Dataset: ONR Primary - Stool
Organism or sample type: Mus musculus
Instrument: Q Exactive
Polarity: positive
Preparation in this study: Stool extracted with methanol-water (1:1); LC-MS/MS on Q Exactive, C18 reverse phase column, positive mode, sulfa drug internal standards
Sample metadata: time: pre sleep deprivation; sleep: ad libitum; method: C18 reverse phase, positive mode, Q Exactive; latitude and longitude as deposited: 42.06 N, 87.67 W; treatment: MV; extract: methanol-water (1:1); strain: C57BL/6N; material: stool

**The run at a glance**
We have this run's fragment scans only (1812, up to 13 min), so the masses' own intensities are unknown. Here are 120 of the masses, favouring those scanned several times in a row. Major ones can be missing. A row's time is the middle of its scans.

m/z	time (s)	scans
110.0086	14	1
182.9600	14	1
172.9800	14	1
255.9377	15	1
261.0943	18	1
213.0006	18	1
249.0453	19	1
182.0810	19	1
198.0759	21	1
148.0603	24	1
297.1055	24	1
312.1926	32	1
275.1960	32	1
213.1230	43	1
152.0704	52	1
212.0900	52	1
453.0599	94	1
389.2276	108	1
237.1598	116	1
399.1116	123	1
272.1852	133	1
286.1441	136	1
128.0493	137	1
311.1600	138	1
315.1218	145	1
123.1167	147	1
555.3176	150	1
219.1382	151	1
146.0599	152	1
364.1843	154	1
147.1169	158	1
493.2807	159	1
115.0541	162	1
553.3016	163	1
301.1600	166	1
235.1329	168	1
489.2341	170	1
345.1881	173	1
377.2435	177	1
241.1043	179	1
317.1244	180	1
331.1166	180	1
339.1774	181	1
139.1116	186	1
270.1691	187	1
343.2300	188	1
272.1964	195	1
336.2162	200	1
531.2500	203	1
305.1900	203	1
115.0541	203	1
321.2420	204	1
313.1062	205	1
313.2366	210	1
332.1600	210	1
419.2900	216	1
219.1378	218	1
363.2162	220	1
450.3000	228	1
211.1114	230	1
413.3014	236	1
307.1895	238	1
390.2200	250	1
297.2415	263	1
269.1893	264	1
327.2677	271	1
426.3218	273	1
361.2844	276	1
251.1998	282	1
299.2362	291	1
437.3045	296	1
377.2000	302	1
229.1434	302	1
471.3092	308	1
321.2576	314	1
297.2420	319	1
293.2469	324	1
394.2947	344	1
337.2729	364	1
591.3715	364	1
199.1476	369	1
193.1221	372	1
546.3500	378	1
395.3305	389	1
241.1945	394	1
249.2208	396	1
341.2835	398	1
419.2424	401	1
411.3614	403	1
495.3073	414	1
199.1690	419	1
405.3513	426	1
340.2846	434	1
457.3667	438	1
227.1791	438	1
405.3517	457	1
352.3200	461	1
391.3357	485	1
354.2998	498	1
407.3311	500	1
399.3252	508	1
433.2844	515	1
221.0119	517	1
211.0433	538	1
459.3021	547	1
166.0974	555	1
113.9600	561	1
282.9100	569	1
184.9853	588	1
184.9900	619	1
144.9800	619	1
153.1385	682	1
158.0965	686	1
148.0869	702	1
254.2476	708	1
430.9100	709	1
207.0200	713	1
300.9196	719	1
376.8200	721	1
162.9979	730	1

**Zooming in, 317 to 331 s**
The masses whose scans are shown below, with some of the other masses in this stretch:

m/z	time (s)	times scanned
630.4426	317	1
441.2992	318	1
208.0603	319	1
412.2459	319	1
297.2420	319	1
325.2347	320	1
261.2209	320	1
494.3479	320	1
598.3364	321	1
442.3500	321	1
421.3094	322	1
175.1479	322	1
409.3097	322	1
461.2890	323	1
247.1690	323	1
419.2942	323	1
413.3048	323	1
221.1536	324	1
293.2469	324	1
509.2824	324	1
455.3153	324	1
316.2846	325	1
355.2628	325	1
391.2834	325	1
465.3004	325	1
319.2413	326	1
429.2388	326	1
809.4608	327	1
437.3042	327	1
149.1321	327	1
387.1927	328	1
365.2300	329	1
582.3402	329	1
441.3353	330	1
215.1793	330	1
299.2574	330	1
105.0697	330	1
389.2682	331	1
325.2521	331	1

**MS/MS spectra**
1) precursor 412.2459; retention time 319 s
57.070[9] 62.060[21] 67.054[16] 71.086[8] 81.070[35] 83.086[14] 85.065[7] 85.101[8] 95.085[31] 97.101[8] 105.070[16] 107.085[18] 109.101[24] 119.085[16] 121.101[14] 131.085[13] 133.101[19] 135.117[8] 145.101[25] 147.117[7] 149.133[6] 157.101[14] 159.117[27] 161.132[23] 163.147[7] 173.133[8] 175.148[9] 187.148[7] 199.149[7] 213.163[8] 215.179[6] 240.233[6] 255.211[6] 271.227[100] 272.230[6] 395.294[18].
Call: Level 3: LPE 13:0 | C18H38NO7P | [M+H]+. Branching and the place of the chain on the backbone are not determined.
Fragment ions:
- 271.227 = C16H31O3+
- 240.233 = C15H30NO+
- 215.179 = C16H23+
- 213.163 = C16H21+
- 199.149 = C15H19+
- 187.148 = C14H19+
- 175.148 = C13H19+
- 173.133 = C13H17+
- 163.147 = C12H19+
- 161.132 = C12H17+
- 159.117 = C12H15+
- 157.101 = C12H13+
- 149.133 = C11H17+
- 147.117 = C11H15+
- 145.101 = C11H13+
- 135.117 = C10H15+
- 133.101 = C10H13+
- 131.085 = C10H11+
- 121.101 = C9H13+
- 119.085 = C9H11+
- 109.101 = C8H13+
- 107.085 = C8H11+
- 105.070 = C8H9+
- 97.101 = C7H13+
- 95.085 = C7H11+
- 85.101 = C6H13+
- 85.065 = C5H9O+
- 83.086 = C6H11+
- 81.070 = C6H9+
- 71.086 = C5H11+
- 67.054 = C5H7+
- 62.060 = C2H8NO+
- 57.070 = C4H9+

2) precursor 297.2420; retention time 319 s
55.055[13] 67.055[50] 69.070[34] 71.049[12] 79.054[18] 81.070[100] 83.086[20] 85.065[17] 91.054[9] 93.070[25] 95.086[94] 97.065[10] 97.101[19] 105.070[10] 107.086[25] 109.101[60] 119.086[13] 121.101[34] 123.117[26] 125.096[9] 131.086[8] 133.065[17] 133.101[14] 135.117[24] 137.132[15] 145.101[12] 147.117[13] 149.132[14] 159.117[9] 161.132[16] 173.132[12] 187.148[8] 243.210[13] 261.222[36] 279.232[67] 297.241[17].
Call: The ion is C18H33O3+.
Fragment ions:
- 297.241 = precursor
- 279.232 = C18H31O2+ (loss of H2O)
- 261.222 = C18H29O+ (loss of 2 H2O)
- 243.210 = C18H27+ (loss of 3 H2O)
- 161.132 = C12H17+
- 159.117 = C12H15+
- 149.132 = C11H17+
- 147.117 = C11H15+
- 145.101 = C11H13+
- 137.132 = C10H17+
- 135.117 = C10H15+
- 133.101 = C10H13+
- 133.065 = C9H9O+
- 131.086 = C10H11+
- 125.096 = C8H13O+
- 123.117 = C9H15+
- 121.101 = C9H13+
- 119.086 = C9H11+
- 109.101 = C8H13+
- 107.086 = C8H11+
- 105.070 = C8H9+
- 97.101 = C7H13+
- 97.065 = C6H9O+
- 95.086 = C7H11+
- 93.070 = C7H9+
- 91.054 = C7H7+
- 85.065 = C5H9O+
- 83.086 = C6H11+
- 81.070 = C6H9+
- 79.054 = C6H7+
- 71.049 = C4H7O+
- 69.070 = C5H9+
- 67.055 = C5H7+
- 55.055 = C4H7+

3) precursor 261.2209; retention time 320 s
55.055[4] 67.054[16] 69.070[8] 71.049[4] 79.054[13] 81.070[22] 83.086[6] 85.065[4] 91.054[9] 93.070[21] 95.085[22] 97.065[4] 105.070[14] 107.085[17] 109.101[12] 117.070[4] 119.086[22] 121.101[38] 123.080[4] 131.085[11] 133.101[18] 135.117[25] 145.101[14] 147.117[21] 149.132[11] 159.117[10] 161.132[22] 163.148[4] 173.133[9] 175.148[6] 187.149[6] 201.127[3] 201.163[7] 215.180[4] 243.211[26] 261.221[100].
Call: The ion is C18H29O+. Likely class: Fatty Acyls.
Fragment ions:
- 261.221 = precursor
- 243.211 = C18H27+ (loss of H2O)
- 215.180 = C16H23+ (loss of C2H6O)
- 201.163 = C15H21+ (loss of C3H8O)
- 187.149 = C14H19+ (loss of C4H10O)
- 175.148 = C13H19+ (loss of C5H10O)
- 173.133 = C13H17+ (loss of C5H12O)
- 163.148 = C12H19+ (loss of C6H10O)
- 161.132 = C12H17+
- 159.117 = C12H15+
- 149.132 = C11H17+
- 147.117 = C11H15+
- 145.101 = C11H13+
- 135.117 = C10H15+
- 133.101 = C10H13+
- 131.085 = C10H11+
- 123.080 = C8H11O+
- 121.101 = C9H13+
- 119.086 = C9H11+
- 117.070 = C9H9+
- 109.101 = C8H13+
- 107.085 = C8H11+
- 105.070 = C8H9+
- 97.065 = C6H9O+
- 95.085 = C7H11+
- 93.070 = C7H9+
- 91.054 = C7H7+
- 85.065 = C5H9O+
- 83.086 = C6H11+
- 81.070 = C6H9+
- 79.054 = C6H7+
- 71.049 = C4H7O+
- 69.070 = C5H9+
- 67.054 = C5H7+
- 55.055 = C4H7+

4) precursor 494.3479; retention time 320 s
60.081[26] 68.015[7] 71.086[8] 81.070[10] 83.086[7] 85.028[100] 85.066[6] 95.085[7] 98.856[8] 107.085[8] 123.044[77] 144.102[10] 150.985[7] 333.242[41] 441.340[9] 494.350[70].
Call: acylcarnitine; CAR 21:4;O2; C28H47NO6; [M+H]+. Only the carbons, unsaturation and extra oxygens of the chain are known.
Fragment ions:
- 494.350 = precursor
- 333.242 = C21H33O3+
- 144.102 = C7H14NO2+
- 123.044 = C7H7O2+
- 107.085 = C8H11+
- 95.085 = C7H11+
- 85.066 = C5H9O+
- 85.028 = C4H5O2+
- 83.086 = C6H11+
- 81.070 = C6H9+
- 71.086 = C5H11+
- 60.081 = C3H10N+

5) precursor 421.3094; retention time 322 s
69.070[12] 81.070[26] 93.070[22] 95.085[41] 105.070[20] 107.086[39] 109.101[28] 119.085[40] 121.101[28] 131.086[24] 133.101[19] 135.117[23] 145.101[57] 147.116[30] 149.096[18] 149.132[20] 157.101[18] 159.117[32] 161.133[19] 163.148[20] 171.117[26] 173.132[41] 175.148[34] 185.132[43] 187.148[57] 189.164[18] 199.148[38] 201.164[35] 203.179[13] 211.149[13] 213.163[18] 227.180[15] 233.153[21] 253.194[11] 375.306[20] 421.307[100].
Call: The ion is C29H41O2+.
Fragment ions:
- 421.307 = precursor
- 375.306 = C28H39+ (loss of CH2O2)
- 253.194 = C19H25+
- 233.153 = C15H21O2+
- 227.180 = C17H23+
- 213.163 = C16H21+
- 211.149 = C16H19+
- 203.179 = C15H23+
- 201.164 = C15H21+
- 199.148 = C15H19+
- 189.164 = C14H21+
- 187.148 = C14H19+
- 185.132 = C14H17+
- 175.148 = C13H19+
- 173.132 = C13H17+
- 171.117 = C13H15+
- 163.148 = C12H19+
- 161.133 = C12H17+
- 159.117 = C12H15+
- 157.101 = C12H13+
- 149.132 = C11H17+
- 149.096 = C10H13O+
- 147.116 = C11H15+
- 145.101 = C11H13+
- 135.117 = C10H15+
- 133.101 = C10H13+
- 131.086 = C10H11+
- 121.101 = C9H13+
- 119.085 = C9H11+
- 109.101 = C8H13+
- 107.086 = C8H11+
- 105.070 = C8H9+
- 95.085 = C7H11+
- 93.070 = C7H9+
- 81.070 = C6H9+
- 69.070 = C5H9+

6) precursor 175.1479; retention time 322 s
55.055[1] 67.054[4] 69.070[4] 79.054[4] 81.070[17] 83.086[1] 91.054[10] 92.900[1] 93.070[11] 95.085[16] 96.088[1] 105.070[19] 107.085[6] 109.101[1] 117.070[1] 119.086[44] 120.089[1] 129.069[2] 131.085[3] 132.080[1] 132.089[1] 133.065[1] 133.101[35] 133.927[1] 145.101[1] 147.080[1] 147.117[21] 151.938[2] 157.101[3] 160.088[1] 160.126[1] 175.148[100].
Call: The ion is C13H19+.
Fragment ions:
- 175.148 = precursor
- 147.117 = C11H15+ (loss of C2H4)
- 133.101 = C10H13+ (loss of C3H6)
- 131.085 = C10H11+ (loss of C3H8)
- 119.086 = C9H11+ (loss of C4H8)
- 107.085 = C8H11+ (loss of C5H8)
- 105.070 = C8H9+ (loss of C5H10)
- 95.085 = C7H11+ (loss of C6H8)
- 93.070 = C7H9+ (loss of C6H10)
- 91.054 = C7H7+ (loss of C6H12)
- 81.070 = C6H9+ (loss of C7H10)
- 79.054 = C6H7+ (loss of C7H12)
- 69.070 = C5H9+
- 67.054 = C5H7+
Possible structures for C13H20O [M+H-H2O]+ (probability):
- 2,5,5-trimethyl-1,3,6,7-tetrahydronaphthalen-2-ol, CC1(O)CC=C2C(=CCCC2(C)C)C1 (12%)
- CC1=CC2=CC(O)CC(C)(C)C2CC1 (in silico) (3%)
- something else (85%)

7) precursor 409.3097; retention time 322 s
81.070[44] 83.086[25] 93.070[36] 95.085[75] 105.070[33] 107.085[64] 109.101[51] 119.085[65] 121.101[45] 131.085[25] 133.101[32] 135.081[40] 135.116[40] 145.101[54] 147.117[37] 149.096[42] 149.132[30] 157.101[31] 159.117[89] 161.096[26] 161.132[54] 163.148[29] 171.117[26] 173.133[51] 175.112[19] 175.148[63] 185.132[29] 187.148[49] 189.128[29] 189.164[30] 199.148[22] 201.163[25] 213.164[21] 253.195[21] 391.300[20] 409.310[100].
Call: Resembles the [M+H-H2O]+ spectrum of enoxolone (CC1(C(=O)O)CCC2(C)CCC3(C)C(=CC(=O)C4C5(C)CCC(O)C(C)(C)C5CCC43C)C2C1, m/z 453.3363); the precursor differs by -C2H4O. That gives C28H41O2+. The formula is firmer than the structure.
Fragment ions:
- 409.310 = precursor
- 391.300 = C28H39O+ (loss of H2O)
- 201.163 = C15H21+
- 199.148 = C15H19+
- 189.164 = C14H21+
- 187.148 = C14H19+
- 185.132 = C14H17+
- 175.148 = C13H19+
- 175.112 = C12H15O+
- 173.133 = C13H17+
- 171.117 = C13H15+
- 163.148 = C12H19+
- 161.132 = C12H17+
- 161.096 = C11H13O+
- 159.117 = C12H15+
- 157.101 = C12H13+
- 149.132 = C11H17+
- 149.096 = C10H13O+
- 147.117 = C11H15+
- 145.101 = C11H13+
- 135.116 = C10H15+
- 135.081 = C9H11O+
- 133.101 = C10H13+
- 131.085 = C10H11+
- 121.101 = C9H13+
- 119.085 = C9H11+
- 109.101 = C8H13+
- 107.085 = C8H11+
- 105.070 = C8H9+
- 95.085 = C7H11+
- 93.070 = C7H9+
- 83.086 = C6H11+
- 81.070 = C6H9+

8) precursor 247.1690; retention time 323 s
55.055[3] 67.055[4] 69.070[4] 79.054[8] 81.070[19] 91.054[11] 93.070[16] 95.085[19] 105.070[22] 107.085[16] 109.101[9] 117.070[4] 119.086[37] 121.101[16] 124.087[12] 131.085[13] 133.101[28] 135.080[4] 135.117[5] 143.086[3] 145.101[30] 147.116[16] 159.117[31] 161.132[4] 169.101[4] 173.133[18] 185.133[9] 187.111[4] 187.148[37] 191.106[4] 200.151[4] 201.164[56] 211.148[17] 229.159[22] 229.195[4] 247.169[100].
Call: The ion is C16H23O2+.
Fragment ions:
- 247.169 = precursor
- 229.159 = C16H21O+ (loss of H2O)
- 211.148 = C16H19+ (loss of 2 H2O)
- 201.164 = C15H21+ (loss of CH2O2)
- 191.106 = C12H15O2+ (loss of C4H8)
- 187.148 = C14H19+ (loss of C2H4O2)
- 187.111 = C13H15O+ (loss of C3H8O)
- 185.133 = C14H17+ (loss of C2H6O2)
- 173.133 = C13H17+ (loss of C3H6O2)
- 169.101 = C13H13+
- 161.132 = C12H17+ (loss of C4H6O2)
- 159.117 = C12H15+ (loss of C4H8O2)
- 147.116 = C11H15+
- 145.101 = C11H13+
- 143.086 = C11H11+
- 135.117 = C10H15+
- 135.080 = C9H11O+
- 133.101 = C10H13+
- 131.085 = C10H11+
- 121.101 = C9H13+
- 119.086 = C9H11+
- 117.070 = C9H9+
- 109.101 = C8H13+
- 107.085 = C8H11+
- 105.070 = C8H9+
- 95.085 = C7H11+
- 93.070 = C7H9+
- 91.054 = C7H7+
- 81.070 = C6H9+
- 79.054 = C6H7+
- 69.070 = C5H9+
- 67.055 = C5H7+
- 55.055 = C4H7+

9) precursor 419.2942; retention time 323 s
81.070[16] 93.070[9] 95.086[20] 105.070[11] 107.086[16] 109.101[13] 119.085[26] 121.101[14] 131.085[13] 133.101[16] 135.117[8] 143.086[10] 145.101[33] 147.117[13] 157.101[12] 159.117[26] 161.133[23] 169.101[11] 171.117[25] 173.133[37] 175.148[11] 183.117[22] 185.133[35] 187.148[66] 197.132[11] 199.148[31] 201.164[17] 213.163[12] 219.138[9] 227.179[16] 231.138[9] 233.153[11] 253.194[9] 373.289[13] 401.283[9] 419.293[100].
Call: The ion is C29H39O2+.
Fragment ions:
- 419.293 = precursor
- 401.283 = C29H37O+ (loss of H2O)
- 373.289 = C28H37+ (loss of CH2O2)
- 253.194 = C19H25+
- 233.153 = C15H21O2+
- 231.138 = C15H19O2+
- 227.179 = C17H23+
- 219.138 = C14H19O2+
- 213.163 = C16H21+
- 201.164 = C15H21+
- 199.148 = C15H19+
- 197.132 = C15H17+
- 187.148 = C14H19+
- 185.133 = C14H17+
- 183.117 = C14H15+
- 175.148 = C13H19+
- 173.133 = C13H17+
- 171.117 = C13H15+
- 169.101 = C13H13+
- 161.133 = C12H17+
- 159.117 = C12H15+
- 157.101 = C12H13+
- 147.117 = C11H15+
- 145.101 = C11H13+
- 143.086 = C11H11+
- 135.117 = C10H15+
- 133.101 = C10H13+
- 131.085 = C10H11+
- 121.101 = C9H13+
- 119.085 = C9H11+
- 109.101 = C8H13+
- 107.086 = C8H11+
- 105.070 = C8H9+
- 95.086 = C7H11+
- 93.070 = C7H9+
- 81.070 = C6H9+

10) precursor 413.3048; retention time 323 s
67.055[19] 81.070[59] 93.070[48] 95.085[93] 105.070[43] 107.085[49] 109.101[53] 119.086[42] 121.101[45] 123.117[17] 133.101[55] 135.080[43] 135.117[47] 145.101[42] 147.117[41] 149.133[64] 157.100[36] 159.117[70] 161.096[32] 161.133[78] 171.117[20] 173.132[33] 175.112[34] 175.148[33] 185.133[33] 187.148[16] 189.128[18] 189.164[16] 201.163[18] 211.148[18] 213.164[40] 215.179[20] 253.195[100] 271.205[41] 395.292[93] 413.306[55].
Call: The ion is C27H41O3+.
Fragment ions:
- 413.306 = precursor
- 271.205 = C19H27O+
- 253.195 = C19H25+
- 215.179 = C16H23+
- 213.164 = C16H21+
- 211.148 = C16H19+
- 201.163 = C15H21+
- 189.164 = C14H21+
- 189.128 = C13H17O+
- 187.148 = C14H19+
- 185.133 = C14H17+
- 175.148 = C13H19+
- 175.112 = C12H15O+
- 173.132 = C13H17+
- 171.117 = C13H15+
- 161.133 = C12H17+
- 161.096 = C11H13O+
- 159.117 = C12H15+
- 157.100 = C12H13+
- 149.133 = C11H17+
- 147.117 = C11H15+
- 145.101 = C11H13+
- 135.117 = C10H15+
- 135.080 = C9H11O+
- 133.101 = C10H13+
- 123.117 = C9H15+
- 121.101 = C9H13+
- 119.086 = C9H11+
- 109.101 = C8H13+
- 107.085 = C8H11+
- 105.070 = C8H9+
- 95.085 = C7H11+
- 93.070 = C7H9+
- 81.070 = C6H9+
- 67.055 = C5H7+

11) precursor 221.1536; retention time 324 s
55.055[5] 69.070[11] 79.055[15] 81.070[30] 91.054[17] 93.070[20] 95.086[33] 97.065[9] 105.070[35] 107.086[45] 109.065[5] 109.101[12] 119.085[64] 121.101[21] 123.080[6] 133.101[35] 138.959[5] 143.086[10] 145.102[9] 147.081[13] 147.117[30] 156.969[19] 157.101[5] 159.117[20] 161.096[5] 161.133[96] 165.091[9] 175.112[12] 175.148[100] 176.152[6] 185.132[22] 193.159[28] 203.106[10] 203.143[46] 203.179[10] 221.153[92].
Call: The ion is C14H21O2+.
Fragment ions:
- 221.153 = precursor
- 203.143 = C14H19O+ (loss of H2O)
- 193.159 = C13H21O+ (loss of CO)
- 185.132 = C14H17+ (loss of 2 H2O)
- 175.148 = C13H19+ (loss of CH2O2)
- 175.112 = C12H15O+ (loss of C2H6O)
- 165.091 = C10H13O2+ (loss of C4H8)
- 161.133 = C12H17+ (loss of C2H4O2)
- 161.096 = C11H13O+ (loss of C3H8O)
- 159.117 = C12H15+ (loss of C2H6O2)
- 157.101 = C12H13+
- 147.117 = C11H15+ (loss of C3H6O2)
- 147.081 = C10H11O+ (loss of C4H10O)
- 145.102 = C11H13+ (loss of C3H8O2)
- 143.086 = C11H11+
- 133.101 = C10H13+ (loss of C4H8O2)
- 123.080 = C8H11O+ (loss of C6H10O)
- 121.101 = C9H13+
- 119.085 = C9H11+
- 109.101 = C8H13+
- 109.065 = C7H9O+
- 107.086 = C8H11+
- 105.070 = C8H9+
- 97.065 = C6H9O+
- 95.086 = C7H11+
- 93.070 = C7H9+
- 91.054 = C7H7+
- 81.070 = C6H9+
- 79.055 = C6H7+
- 69.070 = C5H9+
- 55.055 = C4H7+

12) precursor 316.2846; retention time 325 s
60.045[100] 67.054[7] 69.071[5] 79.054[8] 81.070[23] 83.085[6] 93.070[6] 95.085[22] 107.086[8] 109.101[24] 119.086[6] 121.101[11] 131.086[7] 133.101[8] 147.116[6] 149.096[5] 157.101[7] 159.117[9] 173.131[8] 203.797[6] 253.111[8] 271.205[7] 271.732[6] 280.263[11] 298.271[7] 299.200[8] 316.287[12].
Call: Ion C18H38NO3+, likely [M+H]+ of C18H37NO3; structure open.
Fragment ions:
- 316.287 = precursor
- 280.263 = C18H34NO+ (loss of 2 H2O)
- 159.117 = C12H15+
- 149.096 = C10H13O+
- 147.116 = C11H15+
- 133.101 = C10H13+
- 131.086 = C10H11+
- 121.101 = C9H13+
- 119.086 = C9H11+
- 109.101 = C8H13+
- 107.086 = C8H11+
- 95.085 = C7H11+
- 93.070 = C7H9+
- 83.085 = C6H11+
- 81.070 = C6H9+
- 79.054 = C6H7+
- 69.071 = C5H9+
- 67.054 = C5H7+
- 60.045 = C2H6NO+

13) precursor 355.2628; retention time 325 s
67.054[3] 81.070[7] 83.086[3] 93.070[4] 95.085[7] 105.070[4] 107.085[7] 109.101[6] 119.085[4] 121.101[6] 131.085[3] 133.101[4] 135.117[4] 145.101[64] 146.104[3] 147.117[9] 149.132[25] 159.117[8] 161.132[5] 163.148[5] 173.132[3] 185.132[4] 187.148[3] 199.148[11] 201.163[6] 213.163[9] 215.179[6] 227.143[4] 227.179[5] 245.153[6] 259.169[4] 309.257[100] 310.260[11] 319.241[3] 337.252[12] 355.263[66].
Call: The ion is C24H35O2+. Likely class: Steroids and steroid derivatives. Possibly formed in the source.
Fragment ions:
- 355.263 = precursor
- 337.252 = C24H33O+ (loss of H2O)
- 309.257 = C23H33+ (loss of CH2O2)
- 259.169 = C17H23O2+ (loss of C7H12)
- 245.153 = C16H21O2+
- 227.179 = C17H23+
- 215.179 = C16H23+
- 213.163 = C16H21+
- 201.163 = C15H21+
- 199.148 = C15H19+
- 163.148 = C12H19+
- 161.132 = C12H17+
- 159.117 = C12H15+
- 149.132 = C11H17+
- 147.117 = C11H15+
- 145.101 = C11H13+
- 135.117 = C10H15+
- 133.101 = C10H13+
- 121.101 = C9H13+
- 119.085 = C9H11+
- 109.101 = C8H13+
- 107.085 = C8H11+
- 95.085 = C7H11+
- 93.070 = C7H9+
- 81.070 = C6H9+

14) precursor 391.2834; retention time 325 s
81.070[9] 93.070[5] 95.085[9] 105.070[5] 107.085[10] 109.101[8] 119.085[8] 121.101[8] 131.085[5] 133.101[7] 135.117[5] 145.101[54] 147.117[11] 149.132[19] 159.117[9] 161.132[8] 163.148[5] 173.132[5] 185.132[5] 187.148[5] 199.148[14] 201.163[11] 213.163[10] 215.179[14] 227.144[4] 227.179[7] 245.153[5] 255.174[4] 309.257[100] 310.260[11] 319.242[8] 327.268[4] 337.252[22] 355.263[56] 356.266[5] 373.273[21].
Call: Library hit: 12-Ketolithocholic acid; C24H38O4; [M+H]+; C1CC(C(C)CCC(=O)O)C2(C)C(=O)CC3C(CCC4CC(O)CCC43C)C12. Compound class: Lipids and lipid-like molecules / Steroids and steroid derivatives.
Fragment ions:
- 373.273 = C24H37O3+ (loss of H2O)
- 355.263 = C24H35O2+ (loss of 2 H2O)
- 337.252 = C24H33O+ (loss of 3 H2O)
- 327.268 = C23H35O+ (loss of CH2O2 + H2O)
- 319.242 = C24H31+
- 309.257 = C23H33+
- 245.153 = C16H21O2+
- 227.179 = C17H23+
- 215.179 = C16H23+
- 213.163 = C16H21+
- 201.163 = C15H21+
- 199.148 = C15H19+
- 187.148 = C14H19+
- 185.132 = C14H17+
- 173.132 = C13H17+
- 163.148 = C12H19+
- 161.132 = C12H17+
- 159.117 = C12H15+
- 149.132 = C11H17+
- 147.117 = C11H15+
- 145.101 = C11H13+
- 135.117 = C10H15+
- 133.101 = C10H13+
- 131.085 = C10H11+
- 121.101 = C9H13+
- 119.085 = C9H11+
- 109.101 = C8H13+
- 107.085 = C8H11+
- 105.070 = C8H9+
- 95.085 = C7H11+
- 93.070 = C7H9+
- 81.070 = C6H9+

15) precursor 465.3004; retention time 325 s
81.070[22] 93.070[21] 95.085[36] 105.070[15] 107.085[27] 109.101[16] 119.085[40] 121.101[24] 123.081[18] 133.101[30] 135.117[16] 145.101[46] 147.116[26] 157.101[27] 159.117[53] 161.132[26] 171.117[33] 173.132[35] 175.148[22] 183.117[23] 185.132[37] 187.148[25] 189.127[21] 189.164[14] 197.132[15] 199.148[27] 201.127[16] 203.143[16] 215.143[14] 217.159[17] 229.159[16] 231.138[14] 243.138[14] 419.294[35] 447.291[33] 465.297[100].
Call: The ion is C30H41O4+.
Fragment ions:
- 465.297 = precursor
- 419.294 = C29H39O2+ (loss of CH2O2)
- 243.138 = C16H19O2+
- 231.138 = C15H19O2+
- 229.159 = C16H21O+
- 217.159 = C15H21O+
- 215.143 = C15H19O+
- 203.143 = C14H19O+
- 201.127 = C14H17O+
- 199.148 = C15H19+
- 197.132 = C15H17+
- 189.164 = C14H21+
- 189.127 = C13H17O+
- 187.148 = C14H19+
- 185.132 = C14H17+
- 183.117 = C14H15+
- 175.148 = C13H19+
- 173.132 = C13H17+
- 171.117 = C13H15+
- 161.132 = C12H17+
- 159.117 = C12H15+
- 157.101 = C12H13+
- 147.116 = C11H15+
- 145.101 = C11H13+
- 135.117 = C10H15+
- 133.101 = C10H13+
- 123.081 = C8H11O+
- 121.101 = C9H13+
- 119.085 = C9H11+
- 109.101 = C8H13+
- 107.085 = C8H11+
- 105.070 = C8H9+
- 95.085 = C7H11+
- 93.070 = C7H9+
- 81.070 = C6H9+

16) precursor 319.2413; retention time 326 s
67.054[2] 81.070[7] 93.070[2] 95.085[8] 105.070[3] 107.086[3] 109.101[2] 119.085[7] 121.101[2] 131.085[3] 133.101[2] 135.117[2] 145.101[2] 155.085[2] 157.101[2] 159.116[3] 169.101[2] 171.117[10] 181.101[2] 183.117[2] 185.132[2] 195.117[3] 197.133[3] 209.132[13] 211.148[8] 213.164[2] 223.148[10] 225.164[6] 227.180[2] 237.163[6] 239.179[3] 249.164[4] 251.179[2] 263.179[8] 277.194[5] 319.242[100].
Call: The ion is C24H31+.
Fragment ions:
- 319.242 = precursor
- 277.194 = C21H25+ (loss of C3H6)
- 263.179 = C20H23+ (loss of C4H8)
- 251.179 = C19H23+ (loss of C5H8)
- 249.164 = C19H21+ (loss of C5H10)
- 239.179 = C18H23+ (loss of C6H8)
- 237.163 = C18H21+ (loss of C6H10)
- 227.180 = C17H23+ (loss of C7H8)
- 225.164 = C17H21+ (loss of C7H10)
- 223.148 = C17H19+ (loss of C7H12)
- 213.164 = C16H21+
- 211.148 = C16H19+
- 209.132 = C16H17+
- 197.133 = C15H17+
- 195.117 = C15H15+
- 185.132 = C14H17+
- 183.117 = C14H15+
- 181.101 = C14H13+
- 171.117 = C13H15+
- 169.101 = C13H13+
- 159.116 = C12H15+
- 157.101 = C12H13+
- 155.085 = C12H11+
- 145.101 = C11H13+
- 135.117 = C10H15+
- 133.101 = C10H13+
- 131.085 = C10H11+
- 121.101 = C9H13+
- 119.085 = C9H11+
- 109.101 = C8H13+
- 107.086 = C8H11+
- 105.070 = C8H9+
- 95.085 = C7H11+
- 93.070 = C7H9+
- 81.070 = C6H9+
- 67.054 = C5H7+

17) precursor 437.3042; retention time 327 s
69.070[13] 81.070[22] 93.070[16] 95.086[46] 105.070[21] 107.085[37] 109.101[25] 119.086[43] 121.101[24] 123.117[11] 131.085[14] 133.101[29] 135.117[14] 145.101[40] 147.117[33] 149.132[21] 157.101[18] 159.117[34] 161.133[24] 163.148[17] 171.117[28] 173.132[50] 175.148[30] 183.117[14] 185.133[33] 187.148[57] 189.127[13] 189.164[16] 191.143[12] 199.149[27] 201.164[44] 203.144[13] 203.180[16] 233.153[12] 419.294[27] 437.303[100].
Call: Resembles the [M+H-H2O]+ spectrum of enoxolone (CC1(C(=O)O)CCC2(C)CCC3(C)C(=CC(=O)C4C5(C)CCC(O)C(C)(C)C5CCC43C)C2C1, m/z 453.3363); the precursor differs by -CH4. Ion formula C29H41O3+. The formula is firmer than the structure.
Fragment ions:
- 437.303 = precursor
- 419.294 = C29H39O2+ (loss of H2O)
- 201.164 = C15H21+
- 199.149 = C15H19+
- 189.164 = C14H21+
- 187.148 = C14H19+
- 185.133 = C14H17+
- 183.117 = C14H15+
- 175.148 = C13H19+
- 173.132 = C13H17+
- 171.117 = C13H15+
- 163.148 = C12H19+
- 161.133 = C12H17+
- 159.117 = C12H15+
- 157.101 = C12H13+
- 149.132 = C11H17+
- 147.117 = C11H15+
- 145.101 = C11H13+
- 135.117 = C10H15+
- 133.101 = C10H13+
- 131.085 = C10H11+
- 123.117 = C9H15+
- 121.101 = C9H13+
- 119.086 = C9H11+
- 109.101 = C8H13+
- 107.085 = C8H11+
- 105.070 = C8H9+
- 95.086 = C7H11+
- 93.070 = C7H9+
- 81.070 = C6H9+
- 69.070 = C5H9+

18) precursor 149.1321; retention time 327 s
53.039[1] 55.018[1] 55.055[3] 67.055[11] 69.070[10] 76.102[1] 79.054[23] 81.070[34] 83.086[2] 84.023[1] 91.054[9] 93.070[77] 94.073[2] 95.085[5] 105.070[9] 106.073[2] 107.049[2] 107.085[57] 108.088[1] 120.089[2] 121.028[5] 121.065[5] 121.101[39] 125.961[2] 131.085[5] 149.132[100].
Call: The ion is C11H17+.
Fragment ions:
- 149.132 = precursor
- 121.101 = C9H13+ (loss of C2H4)
- 107.085 = C8H11+ (loss of C3H6)
- 105.070 = C8H9+ (loss of C3H8)
- 95.085 = C7H11+ (loss of C4H6)
- 93.070 = C7H9+ (loss of C4H8)
- 91.054 = C7H7+ (loss of C4H10)
- 81.070 = C6H9+ (loss of C5H8)
- 79.054 = C6H7+ (loss of C5H10)
- 69.070 = C5H9+ (loss of C6H8)
- 67.055 = C5H7+ (loss of C6H10)

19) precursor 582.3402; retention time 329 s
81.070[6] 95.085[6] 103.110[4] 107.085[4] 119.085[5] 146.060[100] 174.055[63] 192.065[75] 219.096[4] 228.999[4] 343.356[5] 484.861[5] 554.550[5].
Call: Ion C34H48NO7+, likely [M+H]+ of C34H47NO7; structure open. Likely class: Steroids and steroid derivatives.
Fragment ions:
- 192.065 = C10H10NO3+
- 174.055 = C10H8NO2+
- 146.060 = C9H8NO+
- 119.085 = C9H11+
- 95.085 = C7H11+
- 81.070 = C6H9+
Possible structures for C34H47NO7 [M+H]+ (probability):
- CC(CCC(=O)O)C1CCC2C3C(O)CC4CC(OC(=O)CC5C(=O)Nc6ccccc65)CCC4(C)C3CC(O)C12C (in silico) (17%)
- something else (83%)

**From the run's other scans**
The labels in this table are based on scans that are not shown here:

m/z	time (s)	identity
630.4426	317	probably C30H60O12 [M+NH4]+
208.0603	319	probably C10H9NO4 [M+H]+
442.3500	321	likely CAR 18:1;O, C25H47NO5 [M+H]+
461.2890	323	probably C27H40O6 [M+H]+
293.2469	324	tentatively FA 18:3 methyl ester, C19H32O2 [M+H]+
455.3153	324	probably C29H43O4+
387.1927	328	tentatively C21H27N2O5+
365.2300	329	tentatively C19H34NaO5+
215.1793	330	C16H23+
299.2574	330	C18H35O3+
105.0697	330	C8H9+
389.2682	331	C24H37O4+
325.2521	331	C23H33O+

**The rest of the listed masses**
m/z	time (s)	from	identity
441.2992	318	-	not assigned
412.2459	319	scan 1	LPE 13:0, C18H38NO7P [M+H]+
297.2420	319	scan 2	C18H33O3+
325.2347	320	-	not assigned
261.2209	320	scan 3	C18H29O+
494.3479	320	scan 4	CAR 21:4;O2, C28H47NO6 [M+H]+
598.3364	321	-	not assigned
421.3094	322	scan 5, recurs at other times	C29H41O2+ (perhaps background, or a peak's tail)
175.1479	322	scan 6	C13H19+
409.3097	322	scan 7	C28H41O2+
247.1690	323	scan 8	C16H23O2+
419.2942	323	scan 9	C29H39O2+
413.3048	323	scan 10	C27H41O3+
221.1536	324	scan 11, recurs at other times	C14H21O2+ (perhaps background, or a peak's tail)
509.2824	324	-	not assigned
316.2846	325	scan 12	probably C18H37NO3 [M+H]+
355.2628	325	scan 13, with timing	probably [M+H-2H2O]+ of the molecule that gives 391.2834 (putatively 12-Ketolithocholic acid)
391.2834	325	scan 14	putatively 12-Ketolithocholic acid, C24H38O4 [M+H]+
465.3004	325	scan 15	C30H41O4+
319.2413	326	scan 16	C24H31+
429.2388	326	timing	probably [M+K]+ of the molecule that gives 391.2834 (putatively 12-Ketolithocholic acid)
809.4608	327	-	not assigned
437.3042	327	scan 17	C29H41O3+
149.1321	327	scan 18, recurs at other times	C11H17+ (perhaps background, or a peak's tail)
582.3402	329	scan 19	probably C34H47NO7 [M+H]+
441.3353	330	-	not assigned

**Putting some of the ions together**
- At 325 s, 3 masses probably come from one molecule, putatively 12-Ketolithocholic acid (C24H38O4): 391.2834 [M+H]+, 429.2388 [M+K]+ and 355.2628 [M+H-2H2O]+.